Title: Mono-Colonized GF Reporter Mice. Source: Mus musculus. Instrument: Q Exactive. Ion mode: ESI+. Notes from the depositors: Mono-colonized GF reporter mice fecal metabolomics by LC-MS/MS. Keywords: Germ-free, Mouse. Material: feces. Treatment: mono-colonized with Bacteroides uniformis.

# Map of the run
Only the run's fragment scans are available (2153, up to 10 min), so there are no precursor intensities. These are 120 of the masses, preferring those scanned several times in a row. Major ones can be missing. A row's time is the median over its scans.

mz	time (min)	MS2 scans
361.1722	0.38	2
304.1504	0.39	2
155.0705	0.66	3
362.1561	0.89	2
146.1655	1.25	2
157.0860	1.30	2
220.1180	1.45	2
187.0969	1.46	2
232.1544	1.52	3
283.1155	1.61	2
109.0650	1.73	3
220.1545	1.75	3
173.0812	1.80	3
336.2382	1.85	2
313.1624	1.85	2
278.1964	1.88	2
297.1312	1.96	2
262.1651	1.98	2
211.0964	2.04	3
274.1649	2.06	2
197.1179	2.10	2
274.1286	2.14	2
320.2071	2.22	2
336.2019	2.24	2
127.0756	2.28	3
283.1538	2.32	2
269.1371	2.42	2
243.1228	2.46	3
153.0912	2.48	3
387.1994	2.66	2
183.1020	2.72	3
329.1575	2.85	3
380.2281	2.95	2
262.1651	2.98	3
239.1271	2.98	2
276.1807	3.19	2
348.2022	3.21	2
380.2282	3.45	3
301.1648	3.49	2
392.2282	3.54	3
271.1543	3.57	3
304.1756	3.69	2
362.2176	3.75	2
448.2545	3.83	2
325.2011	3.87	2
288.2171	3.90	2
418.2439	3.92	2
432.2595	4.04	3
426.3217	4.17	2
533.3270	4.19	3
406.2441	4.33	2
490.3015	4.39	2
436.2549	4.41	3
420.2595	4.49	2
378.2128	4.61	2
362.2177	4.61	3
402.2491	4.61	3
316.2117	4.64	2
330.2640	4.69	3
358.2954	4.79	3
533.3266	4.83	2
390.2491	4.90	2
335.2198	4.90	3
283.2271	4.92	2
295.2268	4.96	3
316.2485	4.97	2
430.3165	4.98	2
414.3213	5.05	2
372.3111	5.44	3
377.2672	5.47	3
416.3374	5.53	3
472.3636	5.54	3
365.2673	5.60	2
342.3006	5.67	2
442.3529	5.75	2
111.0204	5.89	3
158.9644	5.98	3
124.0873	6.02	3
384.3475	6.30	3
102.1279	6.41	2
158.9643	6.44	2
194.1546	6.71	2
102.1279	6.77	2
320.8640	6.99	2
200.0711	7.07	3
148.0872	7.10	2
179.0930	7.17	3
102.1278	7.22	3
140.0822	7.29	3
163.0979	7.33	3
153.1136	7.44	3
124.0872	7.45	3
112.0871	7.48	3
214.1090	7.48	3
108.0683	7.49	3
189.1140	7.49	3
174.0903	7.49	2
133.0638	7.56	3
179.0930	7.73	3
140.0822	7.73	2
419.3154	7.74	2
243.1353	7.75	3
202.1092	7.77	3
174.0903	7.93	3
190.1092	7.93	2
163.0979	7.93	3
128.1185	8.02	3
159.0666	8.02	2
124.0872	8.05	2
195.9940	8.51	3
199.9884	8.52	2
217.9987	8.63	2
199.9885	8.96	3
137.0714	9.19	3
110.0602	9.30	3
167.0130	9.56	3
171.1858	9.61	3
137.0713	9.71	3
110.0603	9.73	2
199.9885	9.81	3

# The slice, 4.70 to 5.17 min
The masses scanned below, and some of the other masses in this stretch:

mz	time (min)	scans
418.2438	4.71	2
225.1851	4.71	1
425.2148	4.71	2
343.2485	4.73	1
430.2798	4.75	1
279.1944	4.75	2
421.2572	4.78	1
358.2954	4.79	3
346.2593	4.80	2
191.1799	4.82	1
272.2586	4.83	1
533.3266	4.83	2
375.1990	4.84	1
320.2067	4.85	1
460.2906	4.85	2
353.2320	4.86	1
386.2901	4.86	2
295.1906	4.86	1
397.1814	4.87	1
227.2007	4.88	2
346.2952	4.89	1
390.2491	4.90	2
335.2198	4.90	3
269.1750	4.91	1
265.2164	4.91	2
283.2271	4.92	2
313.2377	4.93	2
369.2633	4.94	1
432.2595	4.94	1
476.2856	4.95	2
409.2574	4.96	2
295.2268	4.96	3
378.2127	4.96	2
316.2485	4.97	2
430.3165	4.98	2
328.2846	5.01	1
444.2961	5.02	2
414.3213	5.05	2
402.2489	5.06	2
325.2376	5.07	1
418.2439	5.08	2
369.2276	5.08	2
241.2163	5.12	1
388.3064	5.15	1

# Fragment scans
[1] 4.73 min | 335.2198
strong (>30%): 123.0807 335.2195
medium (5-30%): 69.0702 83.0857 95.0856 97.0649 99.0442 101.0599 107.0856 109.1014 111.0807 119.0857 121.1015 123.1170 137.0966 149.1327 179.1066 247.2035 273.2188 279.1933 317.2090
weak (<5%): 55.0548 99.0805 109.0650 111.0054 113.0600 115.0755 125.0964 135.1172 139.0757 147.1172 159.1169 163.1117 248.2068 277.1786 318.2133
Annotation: Likely formula C18H32O4 ([M+Na]+, ion C18H32NaO4+). Confidence 0.81.
Peaks:
- 55.0548: C4H7+
- 69.0702: C5H9+
- 83.0857: C6H11+
- 95.0856: C7H11+
- 97.0649: C6H9O+
- 99.0442: C5H7O2+
- 99.0805: C6H11O+
- 101.0599: C5H9O2+
- 107.0856: C8H11+
- 109.0650: C7H9O+
- 109.1014: C8H13+
- 111.0054: C3H4NaO3+
- 111.0807: C7H11O+
- 113.0600: C6H9O2+
- 115.0755: C6H11O2+
- 119.0857: C9H11+
- 123.1170: C9H15+
- 125.0964: C8H13O+
- 135.1172: C10H15+
- 139.0757: C8H11O2+ (C10H21NaO2 lost)
- 147.1172: C11H15+
- 149.1327: C11H17+ (C7H15NaO4 lost)
- 159.1169: C12H15+
- 163.1117: C11H15O+
- 179.1066: C11H15O2+
- 247.2035: C15H28NaO+ (C3H4O3 lost)
- 273.2188: C17H30NaO+ (CH2O3 lost)
- 277.1786: C15H26NaO3+ (C3H6O lost)
- 279.1933: C15H28NaO3+ (C3H4O lost)
- 317.2090: C18H30NaO3+ (H2O lost)
- 335.2195: precursor

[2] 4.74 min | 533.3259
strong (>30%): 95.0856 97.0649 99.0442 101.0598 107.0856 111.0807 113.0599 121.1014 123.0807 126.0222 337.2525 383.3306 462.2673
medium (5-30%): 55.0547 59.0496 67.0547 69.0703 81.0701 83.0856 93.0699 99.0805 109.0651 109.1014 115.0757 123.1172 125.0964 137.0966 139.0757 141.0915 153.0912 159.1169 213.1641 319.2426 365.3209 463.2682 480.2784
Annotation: Likely Taurocholic acid, CC(CCC(=O)NCCS(=O)(=O)O)C1CCC2C3C(O)CC4CC(O)CCC4(C)C3CC(O)C12C or a close isomer (C26H45NO7S, [M+NH4]+). Confidence 0.77.
Peaks:
- 55.0547: C4H7+
- 59.0496: C3H7O+
- 67.0547: C5H7+
- 69.0703: C5H9+
- 81.0701: C6H9+
- 83.0856: C6H11+
- 93.0699: C7H9+
- 95.0856: C7H11+
- 97.0649: C6H9O+
- 99.0442: C5H7O2+
- 99.0805: C6H11O+
- 101.0598: C5H9O2+
- 107.0856: C8H11+
- 109.0651: C7H9O+
- 109.1014: C8H13+
- 111.0807: C7H11O+
- 113.0599: C6H9O2+
- 115.0757: C6H11O2+
- 123.1172: C9H15+
- 125.0964: C8H13O+
- 126.0222: C2H8NO3S+
- 139.0757: C8H11O2+
- 141.0915: C8H13O2+
- 153.0912: C9H13O2+
- 159.1169: C12H15+
- 213.1641: C16H21+
- 462.2673: C26H40NO4S+
- 480.2784: C26H42NO5S+ (2 H2O + NH3 lost)

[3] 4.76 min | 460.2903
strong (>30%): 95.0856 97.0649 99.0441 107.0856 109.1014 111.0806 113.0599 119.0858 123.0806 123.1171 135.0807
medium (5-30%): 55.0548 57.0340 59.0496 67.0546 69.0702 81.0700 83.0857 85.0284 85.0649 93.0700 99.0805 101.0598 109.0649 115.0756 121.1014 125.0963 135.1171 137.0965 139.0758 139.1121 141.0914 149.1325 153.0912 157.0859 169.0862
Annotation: Likely formula C23H38O8 ([M+NH4]+, ion C23H42NO8+). Confidence 0.80.
Peaks:
- 55.0548: C4H7+
- 57.0340: C3H5O+
- 59.0496: C3H7O+
- 67.0546: C5H7+
- 69.0702: C5H9+
- 81.0700: C6H9+
- 83.0857: C6H11+
- 85.0284: C4H5O2+
- 85.0649: C5H9O+
- 93.0700: C7H9+
- 95.0856: C7H11+
- 97.0649: C6H9O+
- 99.0441: C5H7O2+
- 99.0805: C6H11O+
- 101.0598: C5H9O2+
- 107.0856: C8H11+
- 109.0649: C7H9O+
- 109.1014: C8H13+
- 111.0806: C7H11O+
- 113.0599: C6H9O2+
- 115.0756: C6H11O2+
- 119.0858: C9H11+
- 123.1171: C9H15+
- 125.0963: C8H13O+
- 135.0807: C9H11O+
- 135.1171: C10H15+
- 139.0758: C8H11O2+
- 139.1121: C9H15O+
- 141.0914: C8H13O2+
- 149.1325: C11H17+
- 153.0912: C9H13O2+
- 157.0859: C8H13O3+
- 169.0862: C9H13O3+

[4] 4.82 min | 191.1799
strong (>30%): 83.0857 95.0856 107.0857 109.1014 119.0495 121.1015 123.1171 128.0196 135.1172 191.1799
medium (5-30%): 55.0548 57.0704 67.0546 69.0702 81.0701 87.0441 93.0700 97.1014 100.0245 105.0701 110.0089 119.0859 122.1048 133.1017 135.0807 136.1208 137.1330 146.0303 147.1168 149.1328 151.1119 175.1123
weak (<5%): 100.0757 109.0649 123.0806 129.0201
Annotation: Best ion formula, uncertain: C14H23+. Confidence 0.80.
Peaks:
- 55.0548: C4H7+ (C10H16 lost)
- 57.0704: C4H9+ (C10H14 lost)
- 67.0546: C5H7+ (C9H16 lost)
- 69.0702: C5H9+ (C9H14 lost)
- 81.0701: C6H9+ (C8H14 lost)
- 83.0857: C6H11+ (C8H12 lost)
- 93.0700: C7H9+ (C7H14 lost)
- 95.0856: C7H11+ (C7H12 lost)
- 97.1014: C7H13+ (C7H10 lost)
- 105.0701: C8H9+ (C6H14 lost)
- 107.0857: C8H11+ (C6H12 lost)
- 109.1014: C8H13+ (C6H10 lost)
- 119.0859: C9H11+ (C5H12 lost)
- 123.1171: C9H15+ (C5H8 lost)
- 133.1017: C10H13+ (C4H10 lost)
- 135.1172: C10H15+ (C4H8 lost)
- 137.1330: C10H17+ (C4H6 lost)
- 147.1168: C11H15+ (C3H8 lost)
- 149.1328: C11H17+ (C3H6 lost)
- 191.1799: precursor

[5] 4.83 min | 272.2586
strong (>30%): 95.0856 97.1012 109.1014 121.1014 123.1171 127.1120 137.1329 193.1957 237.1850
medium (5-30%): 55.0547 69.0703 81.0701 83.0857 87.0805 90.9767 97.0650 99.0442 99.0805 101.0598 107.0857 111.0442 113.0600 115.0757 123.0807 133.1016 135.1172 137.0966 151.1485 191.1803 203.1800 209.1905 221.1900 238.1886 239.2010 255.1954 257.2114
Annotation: Likely formula C16H30O2 ([M+NH4]+, ion C16H34NO2+). Confidence 0.83.
Peaks:
- 55.0547: C4H7+
- 69.0703: C5H9+
- 81.0701: C6H9+
- 83.0857: C6H11+ (C10H23NO2 lost)
- 87.0805: C5H11O+ (C11H23NO lost)
- 95.0856: C7H11+
- 97.0650: C6H9O+
- 97.1012: C7H13+ (C9H21NO2 lost)
- 99.0442: C5H7O2+
- 99.0805: C6H11O+ (C10H23NO lost)
- 101.0598: C5H9O2+ (C11H25N lost)
- 107.0857: C8H11+
- 109.1014: C8H13+
- 113.0600: C6H9O2+
- 115.0757: C6H11O2+ (C10H23N lost)
- 123.1171: C9H15+
- 127.1120: C8H15O+ (C8H19NO lost)
- 133.1016: C10H13+
- 135.1172: C10H15+
- 137.1329: C10H17+
- 191.1803: C14H23+
- 193.1957: C14H25+
- 209.1905: C14H25O+

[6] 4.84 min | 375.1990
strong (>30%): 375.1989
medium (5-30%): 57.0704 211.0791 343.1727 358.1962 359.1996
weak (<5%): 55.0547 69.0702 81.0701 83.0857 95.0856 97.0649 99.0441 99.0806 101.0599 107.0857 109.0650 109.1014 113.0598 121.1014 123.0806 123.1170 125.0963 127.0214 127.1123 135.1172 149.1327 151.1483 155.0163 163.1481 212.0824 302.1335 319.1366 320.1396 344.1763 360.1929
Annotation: Likely formula C22H30O3S ([M+H]+, ion C22H31O3S+). Confidence 0.73.
Peaks:
- 57.0704: C4H9+
- 69.0702: C5H9+
- 83.0857: C6H11+
- 95.0856: C7H11+
- 97.0649: C6H9O+
- 99.0441: C5H7O2+
- 99.0806: C6H11O+
- 101.0599: C5H9O2+
- 107.0857: C8H11+
- 109.1014: C8H13+
- 113.0598: C6H9O2+
- 123.1170: C9H15+
- 127.0214: C6H7OS+
- 155.0163: C7H7O2S+
- 211.0791: C11H15O2S+ (C11H16O lost)
- 319.1366: C18H23O3S+ (C4H8 lost)
- 343.1727: C21H27O2S+ (CH4O lost)
- 358.1962: C22H30O2S+•
- 375.1989: precursor
Structure candidates for C22H30O3S [M+H]+, most likely first:
- Cc1cc(O)c(C(C)(C)C)cc1S(=O)c1cc(C(C)(C)C)c(O)cc1C 0.36
- Cc1cc(S(=O)c2cc(C)c(O)c(C(C)(C)C)c2)cc(C(C)(C)C)c1O 0.18
- not listed 0.46

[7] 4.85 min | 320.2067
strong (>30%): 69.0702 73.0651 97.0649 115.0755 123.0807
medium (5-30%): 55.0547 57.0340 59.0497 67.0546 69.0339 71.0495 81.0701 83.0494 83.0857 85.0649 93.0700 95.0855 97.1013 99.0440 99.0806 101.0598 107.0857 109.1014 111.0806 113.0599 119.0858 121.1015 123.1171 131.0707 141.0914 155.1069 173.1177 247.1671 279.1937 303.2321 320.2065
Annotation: Likely formula C15H26O6 ([M+NH4]+, ion C15H30NO6+). Confidence 0.86.
Peaks:
- 55.0547: C4H7+
- 57.0340: C3H5O+
- 59.0497: C3H7O+
- 67.0546: C5H7+
- 69.0339: C4H5O+
- 69.0702: C5H9+
- 71.0495: C4H7O+
- 73.0651: C4H9O+
- 81.0701: C6H9+
- 83.0494: C5H7O+
- 83.0857: C6H11+
- 85.0649: C5H9O+
- 93.0700: C7H9+
- 95.0855: C7H11+
- 97.0649: C6H9O+
- 97.1013: C7H13+
- 99.0440: C5H7O2+
- 99.0806: C6H11O+
- 101.0598: C5H9O2+
- 107.0857: C8H11+
- 109.1014: C8H13+
- 111.0806: C7H11O+
- 113.0599: C6H9O2+
- 115.0755: C6H11O2+
- 119.0858: C9H11+
- 123.1171: C9H15+ (C6H15NO6 lost)
- 131.0707: C6H11O3+ (C9H19NO3 lost)
- 141.0914: C8H13O2+ (C7H17NO4 lost)
- 155.1069: C9H15O2+ (C6H15NO4 lost)
- 173.1177: C9H17O3+ (C6H13NO3 lost)
- 320.2065: precursor

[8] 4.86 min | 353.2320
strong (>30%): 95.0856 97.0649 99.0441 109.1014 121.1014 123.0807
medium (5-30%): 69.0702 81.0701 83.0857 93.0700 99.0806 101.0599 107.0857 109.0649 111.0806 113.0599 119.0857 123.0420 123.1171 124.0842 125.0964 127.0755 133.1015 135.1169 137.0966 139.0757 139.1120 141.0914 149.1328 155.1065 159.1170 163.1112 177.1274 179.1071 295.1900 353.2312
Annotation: Likely formula C20H32O5 ([M+H]+, ion C20H33O5+). Confidence 0.74.
Peaks:
- 69.0702: C5H9+
- 81.0701: C6H9+
- 83.0857: C6H11+
- 93.0700: C7H9+
- 95.0856: C7H11+
- 97.0649: C6H9O+
- 99.0441: C5H7O2+
- 99.0806: C6H11O+
- 101.0599: C5H9O2+
- 107.0857: C8H11+
- 109.0649: C7H9O+
- 109.1014: C8H13+
- 111.0806: C7H11O+
- 113.0599: C6H9O2+
- 119.0857: C9H11+
- 123.1171: C9H15+
- 125.0964: C8H13O+
- 127.0755: C7H11O2+
- 133.1015: C10H13+
- 135.1169: C10H15+
- 139.0757: C8H11O2+
- 139.1120: C9H15O+
- 141.0914: C8H13O2+
- 149.1328: C11H17+
- 155.1065: C9H15O2+ (C11H18O3 lost)
- 159.1170: C12H15+ (C8H18O5 lost)
- 163.1112: C11H15O+ (C9H18O4 lost)
- 177.1274: C12H17O+ (C8H16O4 lost)
- 179.1071: C11H15O2+ (C9H18O3 lost)
- 295.1900: C17H27O4+ (C3H6O lost)
- 353.2312: precursor

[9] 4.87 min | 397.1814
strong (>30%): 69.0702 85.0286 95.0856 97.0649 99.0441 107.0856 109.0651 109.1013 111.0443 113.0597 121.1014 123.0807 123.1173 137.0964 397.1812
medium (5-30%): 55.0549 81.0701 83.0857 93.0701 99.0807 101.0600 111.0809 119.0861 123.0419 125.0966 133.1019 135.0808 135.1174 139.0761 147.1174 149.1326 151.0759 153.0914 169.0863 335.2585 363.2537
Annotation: Comes out with scan 6, and together they fit one molecule, C22H30O3S, as [M+H]+ there and [M+Na]+ here. So this ion is probably C22H30NaO3S+.
Peaks:
- 55.0549: C4H7+
- 69.0702: C5H9+
- 81.0701: C6H9+
- 83.0857: C6H11+
- 85.0286: C4H5O2+
- 93.0701: C7H9+
- 95.0856: C7H11+
- 97.0649: C6H9O+
- 99.0441: C5H7O2+
- 99.0807: C6H11O+
- 101.0600: C5H9O2+
- 107.0856: C8H11+
- 109.0651: C7H9O+
- 109.1013: C8H13+
- 111.0443: C6H7O2+
- 111.0809: C7H11O+
- 113.0597: C6H9O2+
- 119.0861: C9H11+
- 123.0419: C5H8NaO2+
- 123.1173: C9H15+
- 125.0966: C8H13O+
- 133.1019: C10H13+
- 135.0808: C9H11O+
- 135.1174: C10H15+
- 139.0761: C8H11O2+
- 147.1174: C11H15+
- 149.1326: C11H17+
- 151.0759: C9H11O2+
- 153.0914: C9H13O2+
- 169.0863: C9H13O3+
- 397.1812: precursor

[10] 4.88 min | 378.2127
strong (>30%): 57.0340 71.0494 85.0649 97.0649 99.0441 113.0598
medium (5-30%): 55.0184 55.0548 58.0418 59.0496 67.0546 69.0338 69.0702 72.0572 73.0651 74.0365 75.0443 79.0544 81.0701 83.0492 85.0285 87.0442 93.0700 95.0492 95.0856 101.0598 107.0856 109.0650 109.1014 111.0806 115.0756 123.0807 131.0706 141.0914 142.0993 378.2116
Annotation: Composition C17H32NO8+; not identified further. Confidence 0.91.
Peaks:
- 55.0184: C3H3O+
- 55.0548: C4H7+
- 57.0340: C3H5O+
- 59.0496: C3H7O+
- 67.0546: C5H7+
- 69.0338: C4H5O+
- 69.0702: C5H9+
- 71.0494: C4H7O+
- 73.0651: C4H9O+
- 75.0443: C3H7O2+
- 79.0544: C6H7+
- 81.0701: C6H9+
- 83.0492: C5H7O+
- 85.0285: C4H5O2+
- 85.0649: C5H9O+
- 87.0442: C4H7O2+
- 93.0700: C7H9+
- 95.0492: C6H7O+
- 95.0856: C7H11+
- 97.0649: C6H9O+
- 99.0441: C5H7O2+
- 101.0598: C5H9O2+
- 107.0856: C8H11+
- 109.0650: C7H9O+
- 109.1014: C8H13+
- 111.0806: C7H11O+
- 113.0598: C6H9O2+
- 115.0756: C6H11O2+
- 131.0706: C6H11O3+
- 141.0914: C8H13O2+
- 378.2116: precursor
Structure candidates for C17H28O8 [M+NH4]+, most likely first:
- C(OCC(COCC1CO1)(COCC1CO1)COCC1CO1)C1CO1 0.23
- not listed 0.77

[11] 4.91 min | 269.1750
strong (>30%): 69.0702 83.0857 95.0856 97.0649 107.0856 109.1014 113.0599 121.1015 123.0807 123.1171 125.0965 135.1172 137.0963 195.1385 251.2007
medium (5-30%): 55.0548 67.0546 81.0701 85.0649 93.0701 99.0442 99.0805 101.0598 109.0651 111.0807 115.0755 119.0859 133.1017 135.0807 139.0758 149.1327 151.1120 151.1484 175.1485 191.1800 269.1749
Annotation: Composition C15H25O4+; not identified further. Confidence 0.99.
Peaks:
- 55.0548: C4H7+
- 67.0546: C5H7+
- 69.0702: C5H9+
- 81.0701: C6H9+ (C9H16O4 lost)
- 83.0857: C6H11+ (C9H14O4 lost)
- 85.0649: C5H9O+ (C10H16O3 lost)
- 93.0701: C7H9+ (C8H16O4 lost)
- 95.0856: C7H11+ (C8H14O4 lost)
- 97.0649: C6H9O+ (C9H16O3 lost)
- 99.0442: C5H7O2+ (C10H18O2 lost)
- 99.0805: C6H11O+ (C9H14O3 lost)
- 101.0598: C5H9O2+ (C10H16O2 lost)
- 107.0856: C8H11+ (C7H14O4 lost)
- 109.0651: C7H9O+ (C8H16O3 lost)
- 109.1014: C8H13+ (C7H12O4 lost)
- 111.0807: C7H11O+ (C8H14O3 lost)
- 113.0599: C6H9O2+ (C9H16O2 lost)
- 115.0755: C6H11O2+ (C9H14O2 lost)
- 119.0859: C9H11+ (C6H14O4 lost)
- 123.1171: C9H15+ (C6H10O4 lost)
- 125.0965: C8H13O+ (C7H12O3 lost)
- 133.1017: C10H13+ (C5H12O4 lost)
- 135.0807: C9H11O+ (C6H14O3 lost)
- 135.1172: C10H15+ (C5H10O4 lost)
- 139.0758: C8H11O2+ (C7H14O2 lost)
- 149.1327: C11H17+ (C4H8O4 lost)
- 151.1120: C10H15O+ (C5H10O3 lost)
- 151.1484: C11H19+ (C4H6O4 lost)
- 175.1485: C13H19+ (C2H6O4 lost)
- 191.1800: C14H23+ (CH2O4 lost)
- 195.1385: C12H19O2+ (C3H6O2 lost)
- 269.1749: precursor

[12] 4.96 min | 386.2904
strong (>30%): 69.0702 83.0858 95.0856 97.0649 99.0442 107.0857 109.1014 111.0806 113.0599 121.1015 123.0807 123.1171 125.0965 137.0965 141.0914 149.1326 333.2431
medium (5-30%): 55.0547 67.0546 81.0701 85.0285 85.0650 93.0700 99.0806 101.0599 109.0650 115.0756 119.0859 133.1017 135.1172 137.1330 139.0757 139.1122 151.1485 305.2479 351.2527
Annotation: Composition C21H40NO5+; not identified further. Confidence 0.99.
Peaks:
- 55.0547: C4H7+
- 67.0546: C5H7+
- 69.0702: C5H9+
- 81.0701: C6H9+
- 83.0858: C6H11+
- 85.0285: C4H5O2+
- 85.0650: C5H9O+
- 93.0700: C7H9+
- 95.0856: C7H11+
- 97.0649: C6H9O+
- 99.0442: C5H7O2+
- 99.0806: C6H11O+
- 101.0599: C5H9O2+
- 107.0857: C8H11+
- 109.0650: C7H9O+
- 109.1014: C8H13+
- 111.0806: C7H11O+
- 113.0599: C6H9O2+
- 115.0756: C6H11O2+
- 119.0859: C9H11+
- 123.1171: C9H15+
- 125.0965: C8H13O+
- 133.1017: C10H13+
- 135.1172: C10H15+
- 137.1330: C10H17+
- 139.0757: C8H11O2+
- 139.1122: C9H15O+
- 141.0914: C8H13O2+
- 149.1326: C11H17+
- 151.1485: C11H19+
- 305.2479: C20H33O2+
- 333.2431: C21H33O3+ (2 H2O + NH3 lost)
- 351.2527: C21H35O4+ (H2O + NH3 lost)

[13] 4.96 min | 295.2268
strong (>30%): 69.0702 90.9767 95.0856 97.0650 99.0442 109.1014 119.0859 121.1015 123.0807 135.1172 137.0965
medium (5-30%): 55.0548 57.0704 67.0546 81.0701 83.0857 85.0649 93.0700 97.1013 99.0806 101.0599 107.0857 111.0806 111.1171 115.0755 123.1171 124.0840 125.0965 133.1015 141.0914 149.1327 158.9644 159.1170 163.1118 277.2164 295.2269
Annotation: This mass peaks at the same time as that of scan 1, and the two masses fit one molecule, C18H32O4, as [M+Na]+ there and [M+H-H2O]+ here. The ion is then C18H31O3+.
Peaks:
- 55.0548: C4H7+
- 57.0704: C4H9+
- 67.0546: C5H7+
- 69.0702: C5H9+
- 81.0701: C6H9+
- 83.0857: C6H11+
- 85.0649: C5H9O+
- 93.0700: C7H9+
- 95.0856: C7H11+
- 97.0650: C6H9O+ (C12H22O2 lost)
- 97.1013: C7H13+ (C11H18O3 lost)
- 99.0442: C5H7O2+ (C13H24O lost)
- 99.0806: C6H11O+ (C12H20O2 lost)
- 101.0599: C5H9O2+ (C13H22O lost)
- 107.0857: C8H11+ (C10H20O3 lost)
- 109.1014: C8H13+ (C10H18O3 lost)
- 111.0806: C7H11O+ (C11H20O2 lost)
- 119.0859: C9H11+ (C9H20O3 lost)
- 123.1171: C9H15+ (C9H16O3 lost)
- 125.0965: C8H13O+ (C10H18O2 lost)
- 133.1015: C10H13+ (C8H18O3 lost)
- 135.1172: C10H15+ (C8H16O3 lost)
- 141.0914: C8H13O2+ (C10H18O lost)
- 149.1327: C11H17+ (C7H14O3 lost)
- 159.1170: C12H15+
- 163.1118: C11H15O+ (C7H16O2 lost)
- 277.2164: C18H29O2+ (H2O lost)
- 295.2269: precursor

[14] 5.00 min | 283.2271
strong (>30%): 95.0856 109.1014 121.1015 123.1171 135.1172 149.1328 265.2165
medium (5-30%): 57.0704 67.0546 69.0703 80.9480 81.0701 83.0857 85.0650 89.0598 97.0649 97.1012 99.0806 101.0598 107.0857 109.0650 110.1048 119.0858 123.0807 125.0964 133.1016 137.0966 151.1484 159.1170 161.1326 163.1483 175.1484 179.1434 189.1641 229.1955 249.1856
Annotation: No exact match. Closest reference: FA 16:1 ([M+H-H2O]+ 237.2213), shifted by +46.0055 (+CH2O2). That gives C17H31O3+. The link is tentative.
Peaks:
- 57.0704: C4H9+
- 67.0546: C5H7+
- 69.0703: C5H9+
- 81.0701: C6H9+
- 83.0857: C6H11+
- 85.0650: C5H9O+ (C12H22O2 lost)
- 95.0856: C7H11+ (C10H20O3 lost)
- 97.0649: C6H9O+ (C11H22O2 lost)
- 97.1012: C7H13+ (C10H18O3 lost)
- 99.0806: C6H11O+ (C11H20O2 lost)
- 101.0598: C5H9O2+ (C12H22O lost)
- 107.0857: C8H11+ (C9H20O3 lost)
- 109.1014: C8H13+ (C9H18O3 lost)
- 119.0858: C9H11+
- 123.1171: C9H15+ (C8H16O3 lost)
- 125.0964: C8H13O+ (C9H18O2 lost)
- 133.1016: C10H13+
- 135.1172: C10H15+ (C7H16O3 lost)
- 149.1328: C11H17+ (C6H14O3 lost)
- 163.1483: C12H19+ (C5H12O3 lost)
- 179.1434: C12H19O+ (C5H12O2 lost)
- 265.2165: C17H29O2+ (H2O lost)

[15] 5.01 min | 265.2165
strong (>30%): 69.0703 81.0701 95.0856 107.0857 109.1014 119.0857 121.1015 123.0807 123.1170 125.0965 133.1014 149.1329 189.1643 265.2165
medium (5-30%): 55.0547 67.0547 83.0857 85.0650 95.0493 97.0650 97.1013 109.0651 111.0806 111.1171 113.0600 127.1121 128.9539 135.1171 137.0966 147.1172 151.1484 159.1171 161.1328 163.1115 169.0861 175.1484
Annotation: Composition C17H29O2+; not identified further. Confidence 1.00.
Peaks:
- 55.0547: C4H7+
- 67.0547: C5H7+ (C12H22O2 lost)
- 69.0703: C5H9+ (C12H20O2 lost)
- 81.0701: C6H9+ (C11H20O2 lost)
- 83.0857: C6H11+ (C11H18O2 lost)
- 85.0650: C5H9O+ (C12H20O lost)
- 95.0493: C6H7O+ (C11H22O lost)
- 95.0856: C7H11+ (C10H18O2 lost)
- 97.0650: C6H9O+ (C11H20O lost)
- 97.1013: C7H13+ (C10H16O2 lost)
- 107.0857: C8H11+ (C9H18O2 lost)
- 109.0651: C7H9O+ (C10H20O lost)
- 109.1014: C8H13+ (C9H16O2 lost)
- 111.0806: C7H11O+ (C10H18O lost)
- 111.1171: C8H15+ (C9H14O2 lost)
- 113.0600: C6H9O2+ (C11H20 lost)
- 119.0857: C9H11+ (C8H18O2 lost)
- 123.1170: C9H15+ (C8H14O2 lost)
- 125.0965: C8H13O+ (C9H16O lost)
- 127.1121: C8H15O+ (C9H14O lost)
- 133.1014: C10H13+ (C7H16O2 lost)
- 135.1171: C10H15+ (C7H14O2 lost)
- 147.1172: C11H15+ (C6H14O2 lost)
- 149.1329: C11H17+ (C6H12O2 lost)
- 151.1484: C11H19+ (C6H10O2 lost)
- 161.1328: C12H17+ (C5H12O2 lost)
- 163.1115: C11H15O+ (C6H14O lost)
- 175.1484: C13H19+ (C4H10O2 lost)
- 189.1643: C14H21+ (C3H8O2 lost)
- 265.2165: precursor

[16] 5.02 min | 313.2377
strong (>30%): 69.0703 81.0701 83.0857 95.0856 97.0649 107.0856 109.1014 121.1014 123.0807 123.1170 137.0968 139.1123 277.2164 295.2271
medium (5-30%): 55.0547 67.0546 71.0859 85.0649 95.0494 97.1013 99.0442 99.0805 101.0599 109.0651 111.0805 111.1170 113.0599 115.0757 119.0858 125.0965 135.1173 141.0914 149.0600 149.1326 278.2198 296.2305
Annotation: This mass peaks at the same time as that of scan 1, and the two masses fit one molecule, C18H32O4, as [M+Na]+ there and [M+H]+ here. The ion is then C18H33O4+.
Peaks:
- 55.0547: C4H7+
- 67.0546: C5H7+
- 69.0703: C5H9+
- 71.0859: C5H11+
- 81.0701: C6H9+
- 83.0857: C6H11+
- 85.0649: C5H9O+
- 95.0856: C7H11+
- 97.0649: C6H9O+
- 97.1013: C7H13+
- 99.0805: C6H11O+
- 107.0856: C8H11+
- 109.1014: C8H13+
- 111.0805: C7H11O+
- 111.1170: C8H15+
- 113.0599: C6H9O2+
- 115.0757: C6H11O2+ (C12H22O2 lost)
- 123.1170: C9H15+ (C9H18O4 lost)
- 125.0965: C8H13O+ (C10H20O3 lost)
- 135.1173: C10H15+ (C8H18O4 lost)
- 139.1123: C9H15O+ (C9H18O3 lost)
- 141.0914: C8H13O2+ (C10H20O2 lost)
- 149.0600: C9H9O2+
- 149.1326: C11H17+ (C7H16O4 lost)
- 277.2164: C18H29O2+ (2 H2O lost)
- 295.2271: C18H31O3+ (H2O lost)

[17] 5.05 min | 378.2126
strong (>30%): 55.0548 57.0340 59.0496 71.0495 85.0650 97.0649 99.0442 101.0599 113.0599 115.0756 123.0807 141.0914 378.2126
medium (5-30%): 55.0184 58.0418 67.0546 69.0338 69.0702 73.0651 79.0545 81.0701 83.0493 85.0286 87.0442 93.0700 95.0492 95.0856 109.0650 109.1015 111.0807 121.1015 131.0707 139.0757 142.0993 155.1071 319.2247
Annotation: Composition C17H32NO8+; not identified further. Confidence 0.91.
Peaks:
- 55.0184: C3H3O+
- 55.0548: C4H7+
- 57.0340: C3H5O+
- 59.0496: C3H7O+
- 67.0546: C5H7+
- 69.0338: C4H5O+
- 69.0702: C5H9+
- 71.0495: C4H7O+
- 73.0651: C4H9O+
- 79.0545: C6H7+
- 81.0701: C6H9+
- 83.0493: C5H7O+
- 85.0286: C4H5O2+
- 85.0650: C5H9O+
- 87.0442: C4H7O2+
- 93.0700: C7H9+
- 95.0492: C6H7O+
- 95.0856: C7H11+
- 97.0649: C6H9O+
- 99.0442: C5H7O2+
- 101.0599: C5H9O2+
- 109.0650: C7H9O+
- 109.1015: C8H13+
- 111.0807: C7H11O+
- 113.0599: C6H9O2+
- 115.0756: C6H11O2+
- 131.0707: C6H11O3+
- 139.0757: C8H11O2+
- 141.0914: C8H13O2+
- 155.1071: C9H15O2+
- 378.2126: precursor
Structure candidates for C17H28O8 [M+NH4]+, most likely first:
- C(OCC(COCC1CO1)(COCC1CO1)COCC1CO1)C1CO1 0.23
- not listed 0.77

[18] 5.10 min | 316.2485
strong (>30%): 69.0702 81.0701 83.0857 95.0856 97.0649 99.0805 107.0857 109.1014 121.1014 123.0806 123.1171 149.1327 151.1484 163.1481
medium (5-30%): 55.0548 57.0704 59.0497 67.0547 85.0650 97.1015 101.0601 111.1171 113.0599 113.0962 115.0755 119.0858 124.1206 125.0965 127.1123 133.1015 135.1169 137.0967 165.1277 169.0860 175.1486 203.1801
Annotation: Composition C17H34NO4+; not identified further. Confidence 1.00.
Peaks:
- 55.0548: C4H7+
- 57.0704: C4H9+
- 59.0497: C3H7O+
- 67.0547: C5H7+
- 69.0702: C5H9+
- 81.0701: C6H9+
- 83.0857: C6H11+
- 85.0650: C5H9O+
- 95.0856: C7H11+
- 97.0649: C6H9O+
- 97.1015: C7H13+
- 99.0805: C6H11O+
- 101.0601: C5H9O2+
- 107.0857: C8H11+
- 109.1014: C8H13+
- 111.1171: C8H15+
- 113.0599: C6H9O2+
- 113.0962: C7H13O+
- 115.0755: C6H11O2+
- 119.0858: C9H11+
- 123.1171: C9H15+ (C8H19NO4 lost)
- 125.0965: C8H13O+ (C9H21NO3 lost)
- 127.1123: C8H15O+ (C9H19NO3 lost)
- 133.1015: C10H13+
- 135.1169: C10H15+
- 149.1327: C11H17+
- 151.1484: C11H19+ (C6H15NO4 lost)
- 163.1481: C12H19+
- 165.1277: C11H17O+
- 169.0860: C9H13O3+
- 203.1801: C15H23+

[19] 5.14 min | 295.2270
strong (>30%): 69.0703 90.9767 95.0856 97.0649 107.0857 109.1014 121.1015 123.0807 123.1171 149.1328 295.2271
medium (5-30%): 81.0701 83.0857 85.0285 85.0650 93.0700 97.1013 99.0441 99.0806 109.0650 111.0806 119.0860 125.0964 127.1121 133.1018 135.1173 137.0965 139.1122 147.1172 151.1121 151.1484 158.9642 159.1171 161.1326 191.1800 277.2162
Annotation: This mass peaks at the same time as that of scan 1, and the two masses fit one molecule, C18H32O4, as [M+Na]+ there and [M+H-H2O]+ here. So this ion is probably C18H31O3+.
Peaks:
- 69.0703: C5H9+
- 81.0701: C6H9+
- 83.0857: C6H11+
- 85.0650: C5H9O+
- 93.0700: C7H9+
- 95.0856: C7H11+
- 97.0649: C6H9O+ (C12H22O2 lost)
- 97.1013: C7H13+ (C11H18O3 lost)
- 99.0441: C5H7O2+ (C13H24O lost)
- 99.0806: C6H11O+ (C12H20O2 lost)
- 107.0857: C8H11+ (C10H20O3 lost)
- 109.0650: C7H9O+ (C11H22O2 lost)
- 109.1014: C8H13+ (C10H18O3 lost)
- 111.0806: C7H11O+ (C11H20O2 lost)
- 119.0860: C9H11+ (C9H20O3 lost)
- 123.1171: C9H15+ (C9H16O3 lost)
- 125.0964: C8H13O+ (C10H18O2 lost)
- 127.1121: C8H15O+ (C10H16O2 lost)
- 133.1018: C10H13+ (C8H18O3 lost)
- 135.1173: C10H15+ (C8H16O3 lost)
- 139.1122: C9H15O+ (C9H16O2 lost)
- 147.1172: C11H15+ (C7H16O3 lost)
- 149.1328: C11H17+ (C7H14O3 lost)
- 151.1121: C10H15O+ (C8H16O2 lost)
- 159.1171: C12H15+
- 161.1326: C12H17+ (C6H14O3 lost)
- 277.2162: C18H29O2+ (H2O lost)
- 295.2271: precursor

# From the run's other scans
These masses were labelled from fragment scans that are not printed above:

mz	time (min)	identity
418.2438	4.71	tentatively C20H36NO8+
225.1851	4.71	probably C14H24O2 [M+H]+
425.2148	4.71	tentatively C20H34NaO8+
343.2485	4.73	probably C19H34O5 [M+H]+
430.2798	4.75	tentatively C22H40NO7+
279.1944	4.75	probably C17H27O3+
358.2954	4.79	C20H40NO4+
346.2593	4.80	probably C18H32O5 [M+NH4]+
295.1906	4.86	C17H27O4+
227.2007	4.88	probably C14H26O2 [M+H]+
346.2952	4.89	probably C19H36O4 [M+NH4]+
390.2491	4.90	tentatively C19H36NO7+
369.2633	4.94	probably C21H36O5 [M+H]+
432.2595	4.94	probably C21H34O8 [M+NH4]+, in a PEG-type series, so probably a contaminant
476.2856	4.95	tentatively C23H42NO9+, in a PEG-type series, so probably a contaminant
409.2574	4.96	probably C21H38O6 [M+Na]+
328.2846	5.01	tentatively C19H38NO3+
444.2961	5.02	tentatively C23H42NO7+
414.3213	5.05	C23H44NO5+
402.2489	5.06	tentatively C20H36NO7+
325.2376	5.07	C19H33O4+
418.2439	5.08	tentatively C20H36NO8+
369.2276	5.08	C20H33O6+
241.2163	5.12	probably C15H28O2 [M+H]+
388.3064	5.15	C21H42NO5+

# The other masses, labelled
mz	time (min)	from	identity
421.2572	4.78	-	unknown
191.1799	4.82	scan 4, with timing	probably [M+H-2H2O]+ of the molecule that gives 227.2007 (C14H26O2)
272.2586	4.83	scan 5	probably C16H30O2 [M+NH4]+
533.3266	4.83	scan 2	likely Taurocholic acid or an isomer, C26H45NO7S [M+NH4]+
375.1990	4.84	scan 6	probably C22H30O3S [M+H]+
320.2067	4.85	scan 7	probably C15H26O6 [M+NH4]+
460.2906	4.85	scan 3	probably C23H38O8 [M+NH4]+
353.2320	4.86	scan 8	probably C20H32O5 [M+H]+
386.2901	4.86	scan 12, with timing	probably [M+NH4]+ of the molecule that gives 369.2633 (C21H36O5)
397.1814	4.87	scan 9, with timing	probably [M+Na]+ of the molecule that gives 375.1990 (C22H30O3S)
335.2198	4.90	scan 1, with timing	probably [M+Na]+ of the molecule that gives 313.2377 (C18H32O4)
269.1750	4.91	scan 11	C15H25O4+
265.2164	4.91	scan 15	C17H29O2+
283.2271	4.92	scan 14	C17H31O3+
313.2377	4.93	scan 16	probably C18H32O4 [M+H]+
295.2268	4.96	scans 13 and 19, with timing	probably [M+H-H2O]+ of the molecule that gives 313.2377 (C18H32O4)
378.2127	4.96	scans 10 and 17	C17H32NO8+
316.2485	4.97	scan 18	C17H34NO4+
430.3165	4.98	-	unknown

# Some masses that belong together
- At 4.84 min, 2 masses probably come from one molecule, C22H30O3S: 375.1990 [M+H]+ and 397.1814 [M+Na]+.
- At 4.88 min, 2 masses probably come from one molecule, C14H26O2: 227.2007 [M+H]+ and 191.1799 [M+H-2H2O]+.
- At 4.93 min, 3 masses probably come from one molecule, C18H32O4: 313.2377 [M+H]+, 335.2198 [M+Na]+ and 295.2268 [M+H-H2O]+.
- At 4.94 min, 2 masses probably come from one molecule, C21H36O5: 369.2633 [M+H]+ and 386.2901 [M+NH4]+.